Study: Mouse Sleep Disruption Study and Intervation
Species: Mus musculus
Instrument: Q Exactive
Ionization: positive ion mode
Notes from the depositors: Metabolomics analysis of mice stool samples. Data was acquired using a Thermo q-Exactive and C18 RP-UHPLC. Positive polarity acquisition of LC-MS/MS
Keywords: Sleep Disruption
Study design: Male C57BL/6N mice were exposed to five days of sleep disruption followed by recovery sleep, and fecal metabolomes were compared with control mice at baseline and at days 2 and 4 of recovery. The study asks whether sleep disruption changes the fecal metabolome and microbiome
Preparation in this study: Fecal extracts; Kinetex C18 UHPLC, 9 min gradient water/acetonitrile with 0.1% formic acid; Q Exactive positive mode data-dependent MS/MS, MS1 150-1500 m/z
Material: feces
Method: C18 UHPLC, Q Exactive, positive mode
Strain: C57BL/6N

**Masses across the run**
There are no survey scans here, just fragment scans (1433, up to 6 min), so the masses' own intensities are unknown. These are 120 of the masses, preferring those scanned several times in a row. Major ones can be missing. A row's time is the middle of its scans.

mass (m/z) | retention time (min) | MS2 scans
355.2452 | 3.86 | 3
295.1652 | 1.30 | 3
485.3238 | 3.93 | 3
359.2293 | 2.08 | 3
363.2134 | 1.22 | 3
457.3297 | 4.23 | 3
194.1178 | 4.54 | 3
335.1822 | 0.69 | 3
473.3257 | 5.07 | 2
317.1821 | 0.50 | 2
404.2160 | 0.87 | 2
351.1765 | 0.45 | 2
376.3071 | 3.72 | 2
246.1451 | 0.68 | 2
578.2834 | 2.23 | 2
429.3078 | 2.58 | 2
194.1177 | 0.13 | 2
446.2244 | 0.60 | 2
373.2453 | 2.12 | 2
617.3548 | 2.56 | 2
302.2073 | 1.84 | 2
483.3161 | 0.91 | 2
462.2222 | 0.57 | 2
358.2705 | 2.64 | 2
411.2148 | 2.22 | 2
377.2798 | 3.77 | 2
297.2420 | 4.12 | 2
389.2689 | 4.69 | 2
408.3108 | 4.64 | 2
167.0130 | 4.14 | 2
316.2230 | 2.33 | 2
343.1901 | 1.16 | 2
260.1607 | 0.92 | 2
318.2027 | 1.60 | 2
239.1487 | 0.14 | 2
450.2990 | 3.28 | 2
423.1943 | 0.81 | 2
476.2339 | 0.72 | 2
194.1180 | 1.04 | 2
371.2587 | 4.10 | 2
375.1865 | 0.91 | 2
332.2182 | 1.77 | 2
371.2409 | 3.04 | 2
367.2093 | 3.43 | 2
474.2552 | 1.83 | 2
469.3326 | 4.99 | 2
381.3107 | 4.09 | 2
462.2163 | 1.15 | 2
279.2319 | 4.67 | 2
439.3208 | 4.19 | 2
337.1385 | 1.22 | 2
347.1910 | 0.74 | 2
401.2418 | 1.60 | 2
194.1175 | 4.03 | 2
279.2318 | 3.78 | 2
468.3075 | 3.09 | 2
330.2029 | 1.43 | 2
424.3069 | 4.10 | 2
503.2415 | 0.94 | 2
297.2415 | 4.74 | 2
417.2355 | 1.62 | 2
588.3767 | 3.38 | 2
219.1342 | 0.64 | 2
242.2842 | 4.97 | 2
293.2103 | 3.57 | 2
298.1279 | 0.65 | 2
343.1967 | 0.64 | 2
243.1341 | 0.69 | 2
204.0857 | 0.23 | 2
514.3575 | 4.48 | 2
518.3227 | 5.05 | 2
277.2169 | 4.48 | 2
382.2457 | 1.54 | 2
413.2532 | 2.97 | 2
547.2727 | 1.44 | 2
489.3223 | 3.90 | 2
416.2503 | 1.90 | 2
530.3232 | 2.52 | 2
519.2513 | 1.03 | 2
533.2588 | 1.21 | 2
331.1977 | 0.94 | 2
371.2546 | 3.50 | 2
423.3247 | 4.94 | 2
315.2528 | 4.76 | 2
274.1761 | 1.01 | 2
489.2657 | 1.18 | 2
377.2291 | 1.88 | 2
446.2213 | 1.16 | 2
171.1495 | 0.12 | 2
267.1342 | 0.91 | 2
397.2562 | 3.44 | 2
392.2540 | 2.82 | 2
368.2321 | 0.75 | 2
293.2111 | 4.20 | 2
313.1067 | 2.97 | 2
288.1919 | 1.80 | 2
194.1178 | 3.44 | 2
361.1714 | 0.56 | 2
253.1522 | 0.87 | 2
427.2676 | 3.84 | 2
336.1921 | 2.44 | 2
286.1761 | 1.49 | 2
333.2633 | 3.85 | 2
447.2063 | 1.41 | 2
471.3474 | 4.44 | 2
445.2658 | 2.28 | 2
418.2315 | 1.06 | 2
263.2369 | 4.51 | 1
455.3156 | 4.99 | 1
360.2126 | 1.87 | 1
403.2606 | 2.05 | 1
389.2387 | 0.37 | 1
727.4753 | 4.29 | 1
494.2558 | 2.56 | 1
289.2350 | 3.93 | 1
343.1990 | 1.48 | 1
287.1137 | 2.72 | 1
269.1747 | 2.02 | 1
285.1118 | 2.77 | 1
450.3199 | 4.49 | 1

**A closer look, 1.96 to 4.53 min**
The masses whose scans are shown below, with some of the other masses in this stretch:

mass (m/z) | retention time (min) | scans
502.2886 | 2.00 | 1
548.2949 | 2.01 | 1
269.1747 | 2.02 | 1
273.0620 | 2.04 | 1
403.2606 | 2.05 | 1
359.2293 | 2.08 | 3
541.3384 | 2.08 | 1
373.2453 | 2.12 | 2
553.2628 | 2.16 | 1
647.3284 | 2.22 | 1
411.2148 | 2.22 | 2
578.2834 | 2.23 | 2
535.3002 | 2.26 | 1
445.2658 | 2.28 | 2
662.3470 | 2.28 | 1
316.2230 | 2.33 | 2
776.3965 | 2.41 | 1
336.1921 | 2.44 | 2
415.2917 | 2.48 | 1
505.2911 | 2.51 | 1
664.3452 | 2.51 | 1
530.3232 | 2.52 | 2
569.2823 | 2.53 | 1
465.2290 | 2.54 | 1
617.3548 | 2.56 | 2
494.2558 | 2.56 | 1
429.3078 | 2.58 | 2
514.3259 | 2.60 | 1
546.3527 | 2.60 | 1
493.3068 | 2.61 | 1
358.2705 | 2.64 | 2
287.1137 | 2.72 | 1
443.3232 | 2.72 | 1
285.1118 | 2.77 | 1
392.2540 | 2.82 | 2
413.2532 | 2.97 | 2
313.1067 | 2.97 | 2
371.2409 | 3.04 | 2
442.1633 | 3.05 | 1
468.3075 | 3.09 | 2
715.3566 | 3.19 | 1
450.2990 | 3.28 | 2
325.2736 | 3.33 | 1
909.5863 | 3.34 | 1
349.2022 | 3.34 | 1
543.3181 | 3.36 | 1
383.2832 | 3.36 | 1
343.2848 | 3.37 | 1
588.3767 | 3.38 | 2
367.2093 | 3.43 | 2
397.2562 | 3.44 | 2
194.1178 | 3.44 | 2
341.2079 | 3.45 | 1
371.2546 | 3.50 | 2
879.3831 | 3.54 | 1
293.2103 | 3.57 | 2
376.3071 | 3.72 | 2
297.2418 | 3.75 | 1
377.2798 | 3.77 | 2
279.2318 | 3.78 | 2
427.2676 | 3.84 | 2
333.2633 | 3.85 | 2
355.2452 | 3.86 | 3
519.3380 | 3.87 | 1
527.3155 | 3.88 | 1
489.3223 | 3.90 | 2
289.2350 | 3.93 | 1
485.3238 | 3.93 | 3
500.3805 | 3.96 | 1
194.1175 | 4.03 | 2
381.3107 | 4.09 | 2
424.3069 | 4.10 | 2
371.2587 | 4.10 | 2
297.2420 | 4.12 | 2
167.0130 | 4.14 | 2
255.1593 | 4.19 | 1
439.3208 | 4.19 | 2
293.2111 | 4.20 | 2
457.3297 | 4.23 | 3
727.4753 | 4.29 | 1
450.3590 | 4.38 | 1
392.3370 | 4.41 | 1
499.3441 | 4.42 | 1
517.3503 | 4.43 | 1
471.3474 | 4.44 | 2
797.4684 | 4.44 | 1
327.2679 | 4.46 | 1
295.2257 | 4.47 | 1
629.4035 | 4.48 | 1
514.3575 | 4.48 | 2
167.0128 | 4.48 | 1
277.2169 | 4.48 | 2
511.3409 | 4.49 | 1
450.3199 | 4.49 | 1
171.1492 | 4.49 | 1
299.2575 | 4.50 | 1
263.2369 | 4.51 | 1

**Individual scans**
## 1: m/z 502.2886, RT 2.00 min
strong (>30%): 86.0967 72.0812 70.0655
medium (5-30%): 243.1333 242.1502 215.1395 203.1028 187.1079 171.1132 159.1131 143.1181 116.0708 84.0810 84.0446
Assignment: Likely formula C22H39N5O8 ([M+H]+, ion C22H40N5O8+).
Peak assignments:
- 70.0655 = C4H8N+
- 72.0812 = C4H10N+
- 84.0446 = C4H6NO+
- 84.0810 = C5H10N+
- 86.0967 = C5H12N+
- 116.0708 = C5H10NO2+
- 143.1181 = C7H15N2O+
- 159.1131 = C7H15N2O2+
- 171.1132 = C8H15N2O2+
- 187.1079 = C8H15N2O3+
- 203.1028 = C8H15N2O4+
- 215.1395 = C10H19N2O3+
- 242.1502 = C11H20N3O3+
- 243.1333 = C11H19N2O4+

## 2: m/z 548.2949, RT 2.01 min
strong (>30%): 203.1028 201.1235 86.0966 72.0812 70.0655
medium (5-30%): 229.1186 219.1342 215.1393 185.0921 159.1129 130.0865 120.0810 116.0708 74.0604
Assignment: Likely formula C23H41N5O10 ([M+H]+, ion C23H42N5O10+).
Peak assignments:
- 70.0655 = C4H8N+
- 72.0812 = C4H10N+
- 74.0604 = C3H8NO+
- 86.0966 = C5H12N+
- 116.0708 = C5H10NO2+
- 130.0865 = C6H12NO2+
- 159.1129 = C7H15N2O2+
- 185.0921 = C8H13N2O3+
- 201.1235 = C9H17N2O3+
- 203.1028 = C8H15N2O4+
- 215.1393 = C10H19N2O3+
- 219.1342 = C9H19N2O4+
- 229.1186 = C10H17N2O4+

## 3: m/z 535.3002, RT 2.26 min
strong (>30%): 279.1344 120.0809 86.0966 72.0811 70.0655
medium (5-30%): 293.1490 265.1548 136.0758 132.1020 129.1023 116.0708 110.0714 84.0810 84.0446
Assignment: By mass alone: 116.0708 C5H10NO2+, 86.0966 C5H12N+, 84.0810 C5H10N+, 84.0446 C4H6NO+, 72.0811 C4H10N+, 70.0655 C4H8N+. Tentative formulas, best first: C28H43N2O8+ 0.13. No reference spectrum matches.

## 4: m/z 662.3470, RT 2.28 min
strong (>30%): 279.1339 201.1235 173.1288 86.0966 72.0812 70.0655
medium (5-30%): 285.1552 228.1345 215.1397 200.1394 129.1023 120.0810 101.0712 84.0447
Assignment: Likely formula C31H47N7O9 ([M+H]+, ion C31H48N7O9+). This scan alone may not settle the call.
Possible structures for C31H47N7O9 [M+H]+ (probability):
- CC(C)C(NC(=O)C(N)CCC(N)=O)C(=O)NCC(=O)NC(C(=O)N1CCCC1C(=O)NC(Cc1ccc(O)cc1)C(=O)O)C(C)C (in silico) 0.13
- none of these 0.87
Peak assignments:
- 70.0655 = C4H8N+
- 72.0812 = C4H10N+
- 84.0447 = C4H6NO+
- 86.0966 = C5H12N+
- 101.0712 = C4H9N2O+
- 129.1023 = C6H13N2O+
- 173.1288 = C8H17N2O2+
- 200.1394 = C9H18N3O2+
- 201.1235 = C9H17N2O3+
- 215.1397 = C10H19N2O3+
- 228.1345 = C10H18N3O3+

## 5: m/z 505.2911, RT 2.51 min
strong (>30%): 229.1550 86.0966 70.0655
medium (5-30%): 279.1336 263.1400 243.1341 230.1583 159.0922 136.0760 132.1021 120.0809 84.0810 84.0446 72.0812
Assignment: Tentative composition C27H41N2O7+.
Peak assignments:
- 70.0655 = C4H8N+
- 72.0812 = C4H10N+
- 84.0446 = C4H6NO+
- 84.0810 = C5H10N+
- 86.0966 = C5H12N+
- 132.1021 = C6H14NO2+
- 136.0760 = C8H10NO+
- 159.0922 = C10H11N2+
- 229.1550 = C11H21N2O3+
- 243.1341 = C11H19N2O4+
- 263.1400 = C14H19N2O3+
- 279.1336 = C14H19N2O4+

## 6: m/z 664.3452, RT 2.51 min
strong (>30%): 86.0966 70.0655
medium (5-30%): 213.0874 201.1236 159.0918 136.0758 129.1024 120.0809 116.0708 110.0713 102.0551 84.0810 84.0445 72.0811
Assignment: By mass alone: 159.0918 C10H11N2+, 116.0708 C5H10NO2+, 102.0551 C4H8NO2+, 86.0966 C5H12N+, 84.0810 C5H10N+, 84.0445 C4H6NO+, 72.0811 C4H10N+, 70.0655 C4H8N+. Formula: undetermined. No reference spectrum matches.

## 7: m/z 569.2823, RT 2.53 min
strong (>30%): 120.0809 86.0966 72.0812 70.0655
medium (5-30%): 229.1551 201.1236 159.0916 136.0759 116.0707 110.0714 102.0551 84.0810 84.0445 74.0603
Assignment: Tentative composition C26H41N4O10+. Another ion of the same compound would help confirm this.
Peak assignments:
- 70.0655 = C4H8N+
- 72.0812 = C4H10N+
- 74.0603 = C3H8NO+
- 84.0445 = C4H6NO+
- 84.0810 = C5H10N+
- 86.0966 = C5H12N+
- 102.0551 = C4H8NO2+
- 110.0714 = C5H8N3+
- 116.0707 = C5H10NO2+
- 136.0759 = C8H10NO+
- 159.0916 = C10H11N2+
- 201.1236 = C9H17N2O3+
- 229.1551 = C11H21N2O3+

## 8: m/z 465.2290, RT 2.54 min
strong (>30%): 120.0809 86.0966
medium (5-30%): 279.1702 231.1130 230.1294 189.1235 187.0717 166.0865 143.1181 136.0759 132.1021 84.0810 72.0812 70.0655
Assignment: By mass alone: 86.0966 C5H12N+, 84.0810 C5H10N+, 72.0812 C4H10N+, 70.0655 C4H8N+. Formula: undetermined. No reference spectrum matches.

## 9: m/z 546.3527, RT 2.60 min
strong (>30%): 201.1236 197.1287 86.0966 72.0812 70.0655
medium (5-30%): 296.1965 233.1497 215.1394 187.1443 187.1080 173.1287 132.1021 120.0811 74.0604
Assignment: By mass alone: 86.0966 C5H12N+, 74.0604 C3H8NO+, 72.0812 C4H10N+, 70.0655 C4H8N+. Formula: undetermined. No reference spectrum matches.

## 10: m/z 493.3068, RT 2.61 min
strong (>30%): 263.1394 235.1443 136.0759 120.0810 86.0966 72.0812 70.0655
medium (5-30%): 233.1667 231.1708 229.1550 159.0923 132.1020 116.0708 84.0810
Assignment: By mass alone: 116.0708 C5H10NO2+, 86.0966 C5H12N+, 84.0810 C5H10N+, 72.0812 C4H10N+, 70.0655 C4H8N+. Tentative formulas, best first: C30H41N2O4+ 0.28. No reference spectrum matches.

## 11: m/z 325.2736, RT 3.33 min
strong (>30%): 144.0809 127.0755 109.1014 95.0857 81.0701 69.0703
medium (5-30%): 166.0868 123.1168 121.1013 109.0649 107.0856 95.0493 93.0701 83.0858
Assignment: By mass alone: 123.1168 C9H15+, 121.1013 C9H13+, 109.1014 C8H13+, 107.0856 C8H11+, 95.0857 C7H11+, 93.0701 C7H9+, 83.0858 C6H11+, 81.0701 C6H9+, 69.0703 C5H9+. Formula: undetermined. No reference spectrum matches.

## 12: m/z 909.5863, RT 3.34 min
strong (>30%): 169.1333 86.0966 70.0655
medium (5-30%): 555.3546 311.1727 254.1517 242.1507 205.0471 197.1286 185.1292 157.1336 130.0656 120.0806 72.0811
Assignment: By mass alone: 130.0656 C9H8N+, 86.0966 C5H12N+, 72.0811 C4H10N+, 70.0655 C4H8N+. Formula: undetermined. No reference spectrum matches.

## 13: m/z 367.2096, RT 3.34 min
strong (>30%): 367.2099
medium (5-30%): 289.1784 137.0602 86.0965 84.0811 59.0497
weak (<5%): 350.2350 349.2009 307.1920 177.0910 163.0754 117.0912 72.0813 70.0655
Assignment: Precursor loses H2O to 349.2009. By mass alone: 86.0965 C5H12N+, 84.0811 C5H10N+, 72.0813 C4H10N+, 70.0655 C4H8N+, 59.0497 C3H7O+. Formula: undetermined. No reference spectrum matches.

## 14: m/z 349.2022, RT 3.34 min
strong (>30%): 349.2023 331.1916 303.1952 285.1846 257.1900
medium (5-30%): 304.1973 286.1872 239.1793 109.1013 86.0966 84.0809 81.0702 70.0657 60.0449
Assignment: Precursor loses H2O to 331.1916. By mass alone: 109.1013 C8H13+, 86.0966 C5H12N+, 84.0809 C5H10N+, 81.0702 C6H9+, 70.0657 C4H8N+, 60.0449 C2H6NO+. Formula: undetermined. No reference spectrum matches.

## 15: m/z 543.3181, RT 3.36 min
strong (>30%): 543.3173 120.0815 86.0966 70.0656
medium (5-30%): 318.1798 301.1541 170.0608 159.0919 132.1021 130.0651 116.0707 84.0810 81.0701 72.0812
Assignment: Tentative composition C29H43N4O6+. Another ion of the same compound would help confirm this.
Peak assignments:
- 70.0656 = C4H8N+
- 72.0812 = C4H10N+
- 81.0701 = C6H9+
- 84.0810 = C5H10N+
- 86.0966 = C5H12N+
- 116.0707 = C5H10NO2+
- 130.0651 = C9H8N+
- 132.1021 = C6H14NO2+
- 159.0919 = C10H11N2+
- 170.0608 = C11H8NO+
- 301.1541 = C17H21N2O3+
- 318.1798 = C17H24N3O3+
- 543.3173 = C29H43N4O6+ (precursor)

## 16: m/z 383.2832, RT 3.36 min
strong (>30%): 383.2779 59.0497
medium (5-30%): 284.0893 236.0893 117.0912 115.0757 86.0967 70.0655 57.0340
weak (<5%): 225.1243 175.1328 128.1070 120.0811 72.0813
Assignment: Tentative composition C18H40NO7+. What was isolated is the M+1 isotope of that ion.

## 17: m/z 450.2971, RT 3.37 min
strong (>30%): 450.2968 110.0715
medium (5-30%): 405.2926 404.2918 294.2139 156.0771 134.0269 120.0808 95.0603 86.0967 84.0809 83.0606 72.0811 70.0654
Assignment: Tentative composition C24H40N3O5+.
Peak assignments:
- 70.0654 = C4H8N+
- 72.0811 = C4H10N+
- 83.0606 = C4H7N2+
- 84.0809 = C5H10N+
- 86.0967 = C5H12N+
- 95.0603 = C5H7N2+
- 110.0715 = C5H8N3+
- 156.0771 = C6H10N3O2+
- 404.2918 = C23H38N3O3+ (loss of CH2O2)
- 450.2968 = C24H40N3O5+ (precursor)

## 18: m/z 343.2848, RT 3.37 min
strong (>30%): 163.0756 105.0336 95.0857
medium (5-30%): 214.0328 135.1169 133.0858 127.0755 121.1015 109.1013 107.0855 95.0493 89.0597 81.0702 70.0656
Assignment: By mass alone: 135.1169 C10H15+, 121.1015 C9H13+, 109.1013 C8H13+, 107.0855 C8H11+, 95.0857 C7H11+, 89.0597 C4H9O2+, 81.0702 C6H9+, 70.0656 C4H8N+. Formula: undetermined. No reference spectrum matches.

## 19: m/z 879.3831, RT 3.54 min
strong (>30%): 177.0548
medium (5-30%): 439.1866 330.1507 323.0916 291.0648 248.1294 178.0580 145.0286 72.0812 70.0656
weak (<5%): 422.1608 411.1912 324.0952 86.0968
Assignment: Tentative composition C48H55N4O12+. This scan alone may not settle the call.
Peak assignments:
- 70.0656 = C4H8N+
- 72.0812 = C4H10N+
- 145.0286 = C9H5O2+
- 177.0548 = C10H9O3+
- 248.1294 = C14H18NO3+
- 291.0648 = C18H11O4+
- 411.1912 = C23H27N2O5+
- 439.1866 = C24H27N2O6+

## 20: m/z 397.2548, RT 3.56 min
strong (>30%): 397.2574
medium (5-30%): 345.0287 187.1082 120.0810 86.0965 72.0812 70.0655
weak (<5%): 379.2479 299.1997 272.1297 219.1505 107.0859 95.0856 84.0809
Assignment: By mass alone: 107.0859 C8H11+, 95.0856 C7H11+, 86.0965 C5H12N+, 84.0809 C5H10N+, 72.0812 C4H10N+, 70.0655 C4H8N+. Formula: undetermined. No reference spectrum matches.

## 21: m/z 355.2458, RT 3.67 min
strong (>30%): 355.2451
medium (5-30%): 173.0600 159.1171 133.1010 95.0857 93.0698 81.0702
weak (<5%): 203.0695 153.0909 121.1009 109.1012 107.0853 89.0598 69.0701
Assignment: By mass alone: 159.1171 C12H15+, 133.1010 C10H13+, 121.1009 C9H13+, 109.1012 C8H13+, 107.0853 C8H11+, 95.0857 C7H11+, 93.0698 C7H9+, 89.0598 C4H9O2+, 81.0702 C6H9+, 69.0701 C5H9+. Formula: undetermined. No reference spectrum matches.

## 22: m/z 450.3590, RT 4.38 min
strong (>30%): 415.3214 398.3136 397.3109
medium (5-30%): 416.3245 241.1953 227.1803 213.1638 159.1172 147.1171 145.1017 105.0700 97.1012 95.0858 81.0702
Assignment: Likely formula C27H44O4 ([M+NH4]+, ion C27H48NO4+). Class: Steroids and steroid derivatives.
Possible structures for C27H44O4 [M+NH4]+ (probability):
- 3beta,7alpha-Dihydroxy-5-cholestenoate, CC(CCCC(C)C1CCC2C3C(O)C=C4CC(O)CCC4(C)C3CCC12C)C(=O)O 0.17
- CC(CCCC(C)C1CCC2C3=CCC4CC(O)CCC4(C)C3CC(O)C21C)C(=O)O (in silico) 0.03
- none of these 0.80
Peak assignments:
- 81.0702 = C6H9+
- 95.0858 = C7H11+
- 97.1012 = C7H13+
- 105.0700 = C8H9+
- 145.1017 = C11H13+
- 147.1171 = C11H15+
- 159.1172 = C12H15+
- 213.1638 = C16H21+
- 227.1803 = C17H23+
- 241.1953 = C18H25+
- 397.3109 = C27H41O2+ (loss of 2 H2O + NH3)
- 415.3214 = C27H43O3+ (loss of H2O + NH3)

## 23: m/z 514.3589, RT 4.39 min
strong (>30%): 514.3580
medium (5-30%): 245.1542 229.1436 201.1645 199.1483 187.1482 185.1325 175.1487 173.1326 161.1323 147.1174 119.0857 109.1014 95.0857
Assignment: Tentative composition C28H52NO5S+. This scan alone may not settle the call.
Peak assignments:
- 95.0857 = C7H11+
- 109.1014 = C8H13+
- 119.0857 = C9H11+
- 147.1174 = C11H15+
- 161.1323 = C12H17+
- 173.1326 = C13H17+
- 175.1487 = C13H19+
- 185.1325 = C14H17+
- 187.1482 = C14H19+
- 199.1483 = C15H19+
- 201.1645 = C15H21+
- 229.1436 = C12H21O4+
- 245.1542 = C16H21O2+
- 514.3580 = C28H52NO5S+ (precursor)

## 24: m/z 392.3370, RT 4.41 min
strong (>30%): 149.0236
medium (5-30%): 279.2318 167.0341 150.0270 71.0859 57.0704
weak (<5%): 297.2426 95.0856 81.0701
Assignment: By mass alone: 71.0859 C5H11+, 57.0704 C4H9+. Formula: undetermined. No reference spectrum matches.

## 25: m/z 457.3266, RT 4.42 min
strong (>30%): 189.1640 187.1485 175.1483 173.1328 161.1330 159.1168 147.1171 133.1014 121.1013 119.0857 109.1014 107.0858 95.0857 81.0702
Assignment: Tentative formulas, best first: C24H45N2O6+ 0.63. Top candidate: [M+H]+ of C24H44N2O6. Assuming C24H45N2O6+: peaks explained: 189.1640 C14H21+, 187.1485 C14H19+, 175.1483 C13H19+, 173.1328 C13H17+, 161.1330 C12H17+, 159.1168 C12H15+, 147.1171 C11H15+, 133.1014 C10H13+, 121.1013 C9H13+, 119.0857 C9H11+, 109.1014 C8H13+, 107.0858 C8H11+, 95.0857 C7H11+, 81.0702 C6H9+. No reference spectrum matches.

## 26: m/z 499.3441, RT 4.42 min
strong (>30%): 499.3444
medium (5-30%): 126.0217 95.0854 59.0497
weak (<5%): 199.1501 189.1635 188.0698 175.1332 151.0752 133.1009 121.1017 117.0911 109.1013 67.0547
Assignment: Tentative composition C31H47O5+. This scan alone may not settle the call.
Peak assignments:
- 59.0497 = C3H7O+
- 67.0547 = C5H7+
- 95.0854 = C7H11+
- 109.1013 = C8H13+
- 117.0911 = C6H13O2+
- 121.1017 = C9H13+
- 133.1009 = C10H13+
- 151.0752 = C9H11O2+
- 175.1332 = C9H19O3+
- 189.1635 = C14H21+
- 499.3444 = C31H47O5+ (precursor)

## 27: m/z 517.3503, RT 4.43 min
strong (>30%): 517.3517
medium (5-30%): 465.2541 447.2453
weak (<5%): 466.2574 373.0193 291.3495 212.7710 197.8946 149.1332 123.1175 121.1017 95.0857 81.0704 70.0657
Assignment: By mass alone: 149.1332 C11H17+, 123.1175 C9H15+, 121.1017 C9H13+, 95.0857 C7H11+, 81.0704 C6H9+, 70.0657 C4H8N+. Formula: undetermined. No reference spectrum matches.

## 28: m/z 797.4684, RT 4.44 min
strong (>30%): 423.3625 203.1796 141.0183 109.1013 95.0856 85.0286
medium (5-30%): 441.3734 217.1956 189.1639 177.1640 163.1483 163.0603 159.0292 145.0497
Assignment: [M+H]+ of C42H68O14; a weak lead is Soyasaponin III, CC1(C)CC(O)C2(C)CCC3(C)C(=CCC4C5(C)CCC(OC6OC(C(=O)O)C(O)C(O)C6OC6OC(CO)C(O)C(O)C6O)C(C)(CO)C5CCC43C)C2C1 or something close to it.
Possible structures for C42H68O14 [M+H]+ (probability):
- Soyasaponin III, CC1(C)CC(O)C2(C)CCC3(C)C(=CCC4C5(C)CCC(OC6OC(C(=O)O)C(O)C(O)C6OC6OC(CO)C(O)C(O)C6O)C(C)(CO)C5CCC43C)C2C1 0.29
- none of these 0.71
Peak assignments:
- 85.0286 = C4H5O2+
- 95.0856 = C7H11+
- 109.1013 = C8H13+
- 141.0183 = C6H5O4+
- 145.0497 = C6H9O4+
- 159.0292 = C6H7O5+
- 163.0603 = C6H11O5+
- 163.1483 = C12H19+
- 177.1640 = C13H21+
- 189.1639 = C14H21+
- 203.1796 = C15H23+
- 217.1956 = C16H25+
- 423.3625 = C30H47O+
- 441.3734 = C30H49O2+

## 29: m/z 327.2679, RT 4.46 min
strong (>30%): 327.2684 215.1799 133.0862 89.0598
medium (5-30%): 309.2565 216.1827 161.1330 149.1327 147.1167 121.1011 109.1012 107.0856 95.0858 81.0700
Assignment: Tentative composition C23H35O+.
Possible structures (probability):
- CC(CC=O)C1CCC2C3CCC4CC(O)CCC4(C)C3CC(O)C12C as [M+H-2H2O]+ (in silico) 0.06
- C=C=CC(O)C1CCC2C3CCC4CC(O)CCC4(C)C3CCC12C as [M+H-H2O]+ 0.04
- C=C1C=CCC23CCC4C(CCC5CC(O)CCC54C)C2CCC13 as [M+H]+ 0.04
- none of these 0.86
Peak assignments:
- 81.0700 = C6H9+
- 95.0858 = C7H11+
- 107.0856 = C8H11+
- 109.1012 = C8H13+
- 121.1011 = C9H13+
- 147.1167 = C11H15+
- 149.1327 = C11H17+
- 161.1330 = C12H17+
- 215.1799 = C16H23+
- 309.2565 = C23H33+ (loss of H2O)
- 327.2684 = C23H35O+ (precursor)

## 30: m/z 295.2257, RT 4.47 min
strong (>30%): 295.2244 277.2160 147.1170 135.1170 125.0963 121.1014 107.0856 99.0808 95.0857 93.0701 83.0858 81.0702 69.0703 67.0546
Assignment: Level 3: C18H30O3 | [M+H]+ | FA 18:3;O or isomer. The places of the oxygens and of any double bond are not determined. Compound class: fatty acid.
Peak assignments:
- 67.0546 = C5H7+
- 69.0703 = C5H9+
- 81.0702 = C6H9+
- 83.0858 = C6H11+
- 93.0701 = C7H9+
- 95.0857 = C7H11+
- 99.0808 = C6H11O+
- 107.0856 = C8H11+
- 121.1014 = C9H13+
- 125.0963 = C8H13O+
- 135.1170 = C10H15+
- 147.1170 = C11H15+
- 277.2160 = C18H29O2+ (loss of H2O)
- 295.2244 = C18H31O3+ (precursor)

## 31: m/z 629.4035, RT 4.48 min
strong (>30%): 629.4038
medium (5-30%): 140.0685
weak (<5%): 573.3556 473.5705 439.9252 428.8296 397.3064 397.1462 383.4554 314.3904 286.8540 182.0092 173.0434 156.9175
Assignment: Ion formula C35H58NaO8+; adduct and structure open. Another ion of the same compound would help confirm this.

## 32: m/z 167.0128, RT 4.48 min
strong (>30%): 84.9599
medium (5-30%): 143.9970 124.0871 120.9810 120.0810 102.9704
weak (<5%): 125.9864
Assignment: Probably not a sample metabolite as such: calcium adduct ion, CaC5H7N2O2+.

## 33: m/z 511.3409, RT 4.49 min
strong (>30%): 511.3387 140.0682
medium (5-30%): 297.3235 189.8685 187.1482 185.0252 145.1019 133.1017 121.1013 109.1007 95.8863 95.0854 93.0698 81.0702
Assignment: Tentative composition C30H48NaO5+. Another ion of the same compound would help confirm this.
Peak assignments:
- 81.0702 = C6H9+
- 93.0698 = C7H9+
- 95.0854 = C7H11+
- 109.1007 = C8H13+
- 121.1013 = C9H13+
- 133.1017 = C10H13+
- 145.1019 = C11H13+
- 187.1482 = C14H19+
- 511.3387 = C30H48NaO5+ (precursor)

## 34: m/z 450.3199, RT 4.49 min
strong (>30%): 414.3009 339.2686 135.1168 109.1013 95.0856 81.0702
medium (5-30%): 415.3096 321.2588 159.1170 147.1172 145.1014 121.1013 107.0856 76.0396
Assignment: Formula C26H43NO5, ion [M+H]+. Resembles Glycoursodeoxycholic acid (CC(CCC(=O)NCC(=O)O)C1CCC2C3C(O)CC4CC(O)CCC4(C)C3CCC12C) but not peak for peak; possibly an isomer. The spectrum does not separate it from glycodeoxycholic acid (CC(CCC(=O)NCC(=O)O)C1CCC2C3CCC4CC(O)CCC4(C)C3CC(O)C12C). Belongs to Steroids and steroid derivatives.
Peak assignments:
- 76.0396 = C2H6NO2+
- 81.0702 = C6H9+
- 95.0856 = C7H11+
- 107.0856 = C8H11+
- 109.1013 = C8H13+
- 121.1013 = C9H13+
- 135.1168 = C10H15+
- 145.1014 = C11H13+
- 147.1172 = C11H15+
- 159.1170 = C12H15+
- 321.2588 = C24H33+
- 339.2686 = C24H35O+
- 414.3009 = C26H40NO3+ (loss of 2 H2O)

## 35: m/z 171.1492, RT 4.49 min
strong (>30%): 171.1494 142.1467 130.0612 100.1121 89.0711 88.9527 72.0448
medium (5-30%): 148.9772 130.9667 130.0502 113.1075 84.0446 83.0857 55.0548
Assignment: Likely formula C9H18N2O ([M+H]+, ion C9H19N2O+).
Possible structures for C9H18N2O [M+H]+ (probability):
- 2-amino-N-cyclohexylpropanamide, CC(N)C(=O)NC1CCCCC1 0.12
- 1-Cyclohexyl-3-ethylurea, CCNC(=O)NC1CCCCC1 0.12
- none of these 0.76
Peak assignments:
- 55.0548 = C4H7+
- 72.0448 = C3H6NO+ (loss of C6H13N)
- 83.0857 = C6H11+ (loss of C3H8N2O)
- 84.0446 = C4H6NO+ (loss of C5H13N)
- 89.0711 = C3H9N2O+ (loss of C6H10)
- 100.1121 = C6H14N+ (loss of C3H5NO)
- 113.1075 = C6H13N2+ (loss of C3H6O)
- 171.1494 = C9H19N2O+ (precursor)

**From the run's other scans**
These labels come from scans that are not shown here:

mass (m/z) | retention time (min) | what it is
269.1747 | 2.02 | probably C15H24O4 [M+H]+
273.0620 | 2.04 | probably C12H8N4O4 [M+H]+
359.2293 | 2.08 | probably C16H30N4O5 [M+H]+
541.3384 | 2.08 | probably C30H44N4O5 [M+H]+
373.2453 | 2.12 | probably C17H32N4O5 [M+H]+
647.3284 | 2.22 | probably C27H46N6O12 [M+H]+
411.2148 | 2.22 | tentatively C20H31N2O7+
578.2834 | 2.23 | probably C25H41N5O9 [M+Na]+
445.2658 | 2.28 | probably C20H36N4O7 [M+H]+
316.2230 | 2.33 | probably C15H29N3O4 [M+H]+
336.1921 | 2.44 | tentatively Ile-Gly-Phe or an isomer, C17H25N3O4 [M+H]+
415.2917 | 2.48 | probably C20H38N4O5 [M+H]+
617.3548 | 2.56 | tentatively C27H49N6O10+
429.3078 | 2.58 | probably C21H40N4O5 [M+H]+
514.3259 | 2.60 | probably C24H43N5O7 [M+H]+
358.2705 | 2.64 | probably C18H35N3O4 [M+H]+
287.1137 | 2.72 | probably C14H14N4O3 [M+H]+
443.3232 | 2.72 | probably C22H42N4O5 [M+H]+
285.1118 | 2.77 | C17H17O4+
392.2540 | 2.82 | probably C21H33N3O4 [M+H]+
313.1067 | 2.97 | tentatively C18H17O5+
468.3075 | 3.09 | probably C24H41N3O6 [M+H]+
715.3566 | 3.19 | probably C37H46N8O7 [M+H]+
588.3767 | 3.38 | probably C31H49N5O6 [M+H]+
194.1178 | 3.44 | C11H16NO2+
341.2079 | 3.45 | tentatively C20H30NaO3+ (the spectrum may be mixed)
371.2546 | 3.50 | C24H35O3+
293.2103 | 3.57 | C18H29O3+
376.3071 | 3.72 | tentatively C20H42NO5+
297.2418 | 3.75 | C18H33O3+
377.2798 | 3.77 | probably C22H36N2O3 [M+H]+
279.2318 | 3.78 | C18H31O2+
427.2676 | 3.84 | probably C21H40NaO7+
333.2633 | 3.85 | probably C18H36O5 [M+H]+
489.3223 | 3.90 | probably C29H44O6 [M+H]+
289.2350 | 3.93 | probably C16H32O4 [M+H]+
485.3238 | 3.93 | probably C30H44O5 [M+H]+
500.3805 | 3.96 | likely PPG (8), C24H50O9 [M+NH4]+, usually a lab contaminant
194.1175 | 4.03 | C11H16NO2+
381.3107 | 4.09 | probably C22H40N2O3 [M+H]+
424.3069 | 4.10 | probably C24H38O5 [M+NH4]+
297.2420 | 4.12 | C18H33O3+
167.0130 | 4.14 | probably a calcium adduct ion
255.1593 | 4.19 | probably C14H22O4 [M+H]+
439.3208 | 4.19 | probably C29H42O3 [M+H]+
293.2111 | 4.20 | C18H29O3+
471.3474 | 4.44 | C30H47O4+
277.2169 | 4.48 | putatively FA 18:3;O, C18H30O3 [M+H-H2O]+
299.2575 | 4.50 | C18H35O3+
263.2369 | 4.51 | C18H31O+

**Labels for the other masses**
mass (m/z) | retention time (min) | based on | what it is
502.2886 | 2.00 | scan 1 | probably C22H39N5O8 [M+H]+
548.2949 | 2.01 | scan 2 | probably C23H41N5O10 [M+H]+
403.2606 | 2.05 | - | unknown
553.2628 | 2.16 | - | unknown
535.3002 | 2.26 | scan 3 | unknown
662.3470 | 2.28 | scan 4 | probably C31H47N7O9 [M+H]+
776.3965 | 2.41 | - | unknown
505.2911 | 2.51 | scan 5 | tentatively C27H41N2O7+
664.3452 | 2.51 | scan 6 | unknown
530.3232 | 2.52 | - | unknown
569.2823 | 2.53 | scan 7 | tentatively C26H41N4O10+
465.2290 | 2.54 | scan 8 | unknown
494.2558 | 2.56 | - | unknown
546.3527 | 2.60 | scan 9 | unknown
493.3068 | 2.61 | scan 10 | unknown
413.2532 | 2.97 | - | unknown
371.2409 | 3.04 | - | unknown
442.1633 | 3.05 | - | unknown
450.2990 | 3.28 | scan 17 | tentatively C24H40N3O5+
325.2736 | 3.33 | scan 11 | unknown
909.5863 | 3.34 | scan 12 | unknown
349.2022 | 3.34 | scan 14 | unknown
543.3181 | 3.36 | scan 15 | tentatively C29H43N4O6+
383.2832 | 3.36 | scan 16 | perhaps an isotope peak of C18H40NO7+
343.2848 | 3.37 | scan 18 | unknown
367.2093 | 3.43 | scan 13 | unknown
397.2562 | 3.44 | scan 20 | unknown
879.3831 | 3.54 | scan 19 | tentatively C48H55N4O12+
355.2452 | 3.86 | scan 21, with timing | probably [M+Na]+ of the molecule that gives 333.2633 (C18H36O5)
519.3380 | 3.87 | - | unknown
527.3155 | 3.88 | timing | probably [M+2Na-H]+ of the molecule that gives 500.3805 (likely PPG (8)), usually a lab contaminant
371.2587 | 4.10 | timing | probably [M+H-2H2O]+ of the molecule that gives 424.3069 (C24H38O5)
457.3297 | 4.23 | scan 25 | unknown
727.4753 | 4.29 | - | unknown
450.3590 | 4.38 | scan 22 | probably C27H44O4 [M+NH4]+
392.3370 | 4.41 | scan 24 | unknown
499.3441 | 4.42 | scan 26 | tentatively C31H47O5+
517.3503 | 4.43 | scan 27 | unknown
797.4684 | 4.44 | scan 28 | tentatively Soyasaponin III or an isomer, C42H68O14 [M+H]+
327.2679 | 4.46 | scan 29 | tentatively C23H35O+
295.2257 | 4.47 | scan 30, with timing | probably [M+H]+ of the molecule that gives 277.2169 (putatively FA 18:3;O)
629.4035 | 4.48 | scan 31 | probably C35H58NaO8+
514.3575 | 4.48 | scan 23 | tentatively C28H52NO5S+
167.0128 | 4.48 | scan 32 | probably a calcium adduct ion
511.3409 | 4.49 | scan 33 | tentatively C30H48NaO5+
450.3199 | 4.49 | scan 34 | tentatively Glycoursodeoxycholic acid or an isomer, C26H43NO5 [M+H]+
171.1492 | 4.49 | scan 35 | probably C9H18N2O [M+H]+

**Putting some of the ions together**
- At 3.85 min, 2 masses probably come from one molecule, C18H36O5: 333.2633 [M+H]+ and 355.2452 [M+Na]+.
- At 3.96 min, 2 masses probably come from one molecule, likely PPG (8) (C24H50O9), usually a lab contaminant: 500.3805 [M+NH4]+ and 527.3155 [M+2Na-H]+.
- At 4.10 min, 2 masses probably come from one molecule, C24H38O5: 424.3069 [M+NH4]+ and 371.2587 [M+H-2H2O]+.
- At 4.48 min, 2 masses probably come from one molecule, putatively FA 18:3;O (C18H30O3): 277.2169 [M+H-H2O]+ and 295.2257 [M+H]+.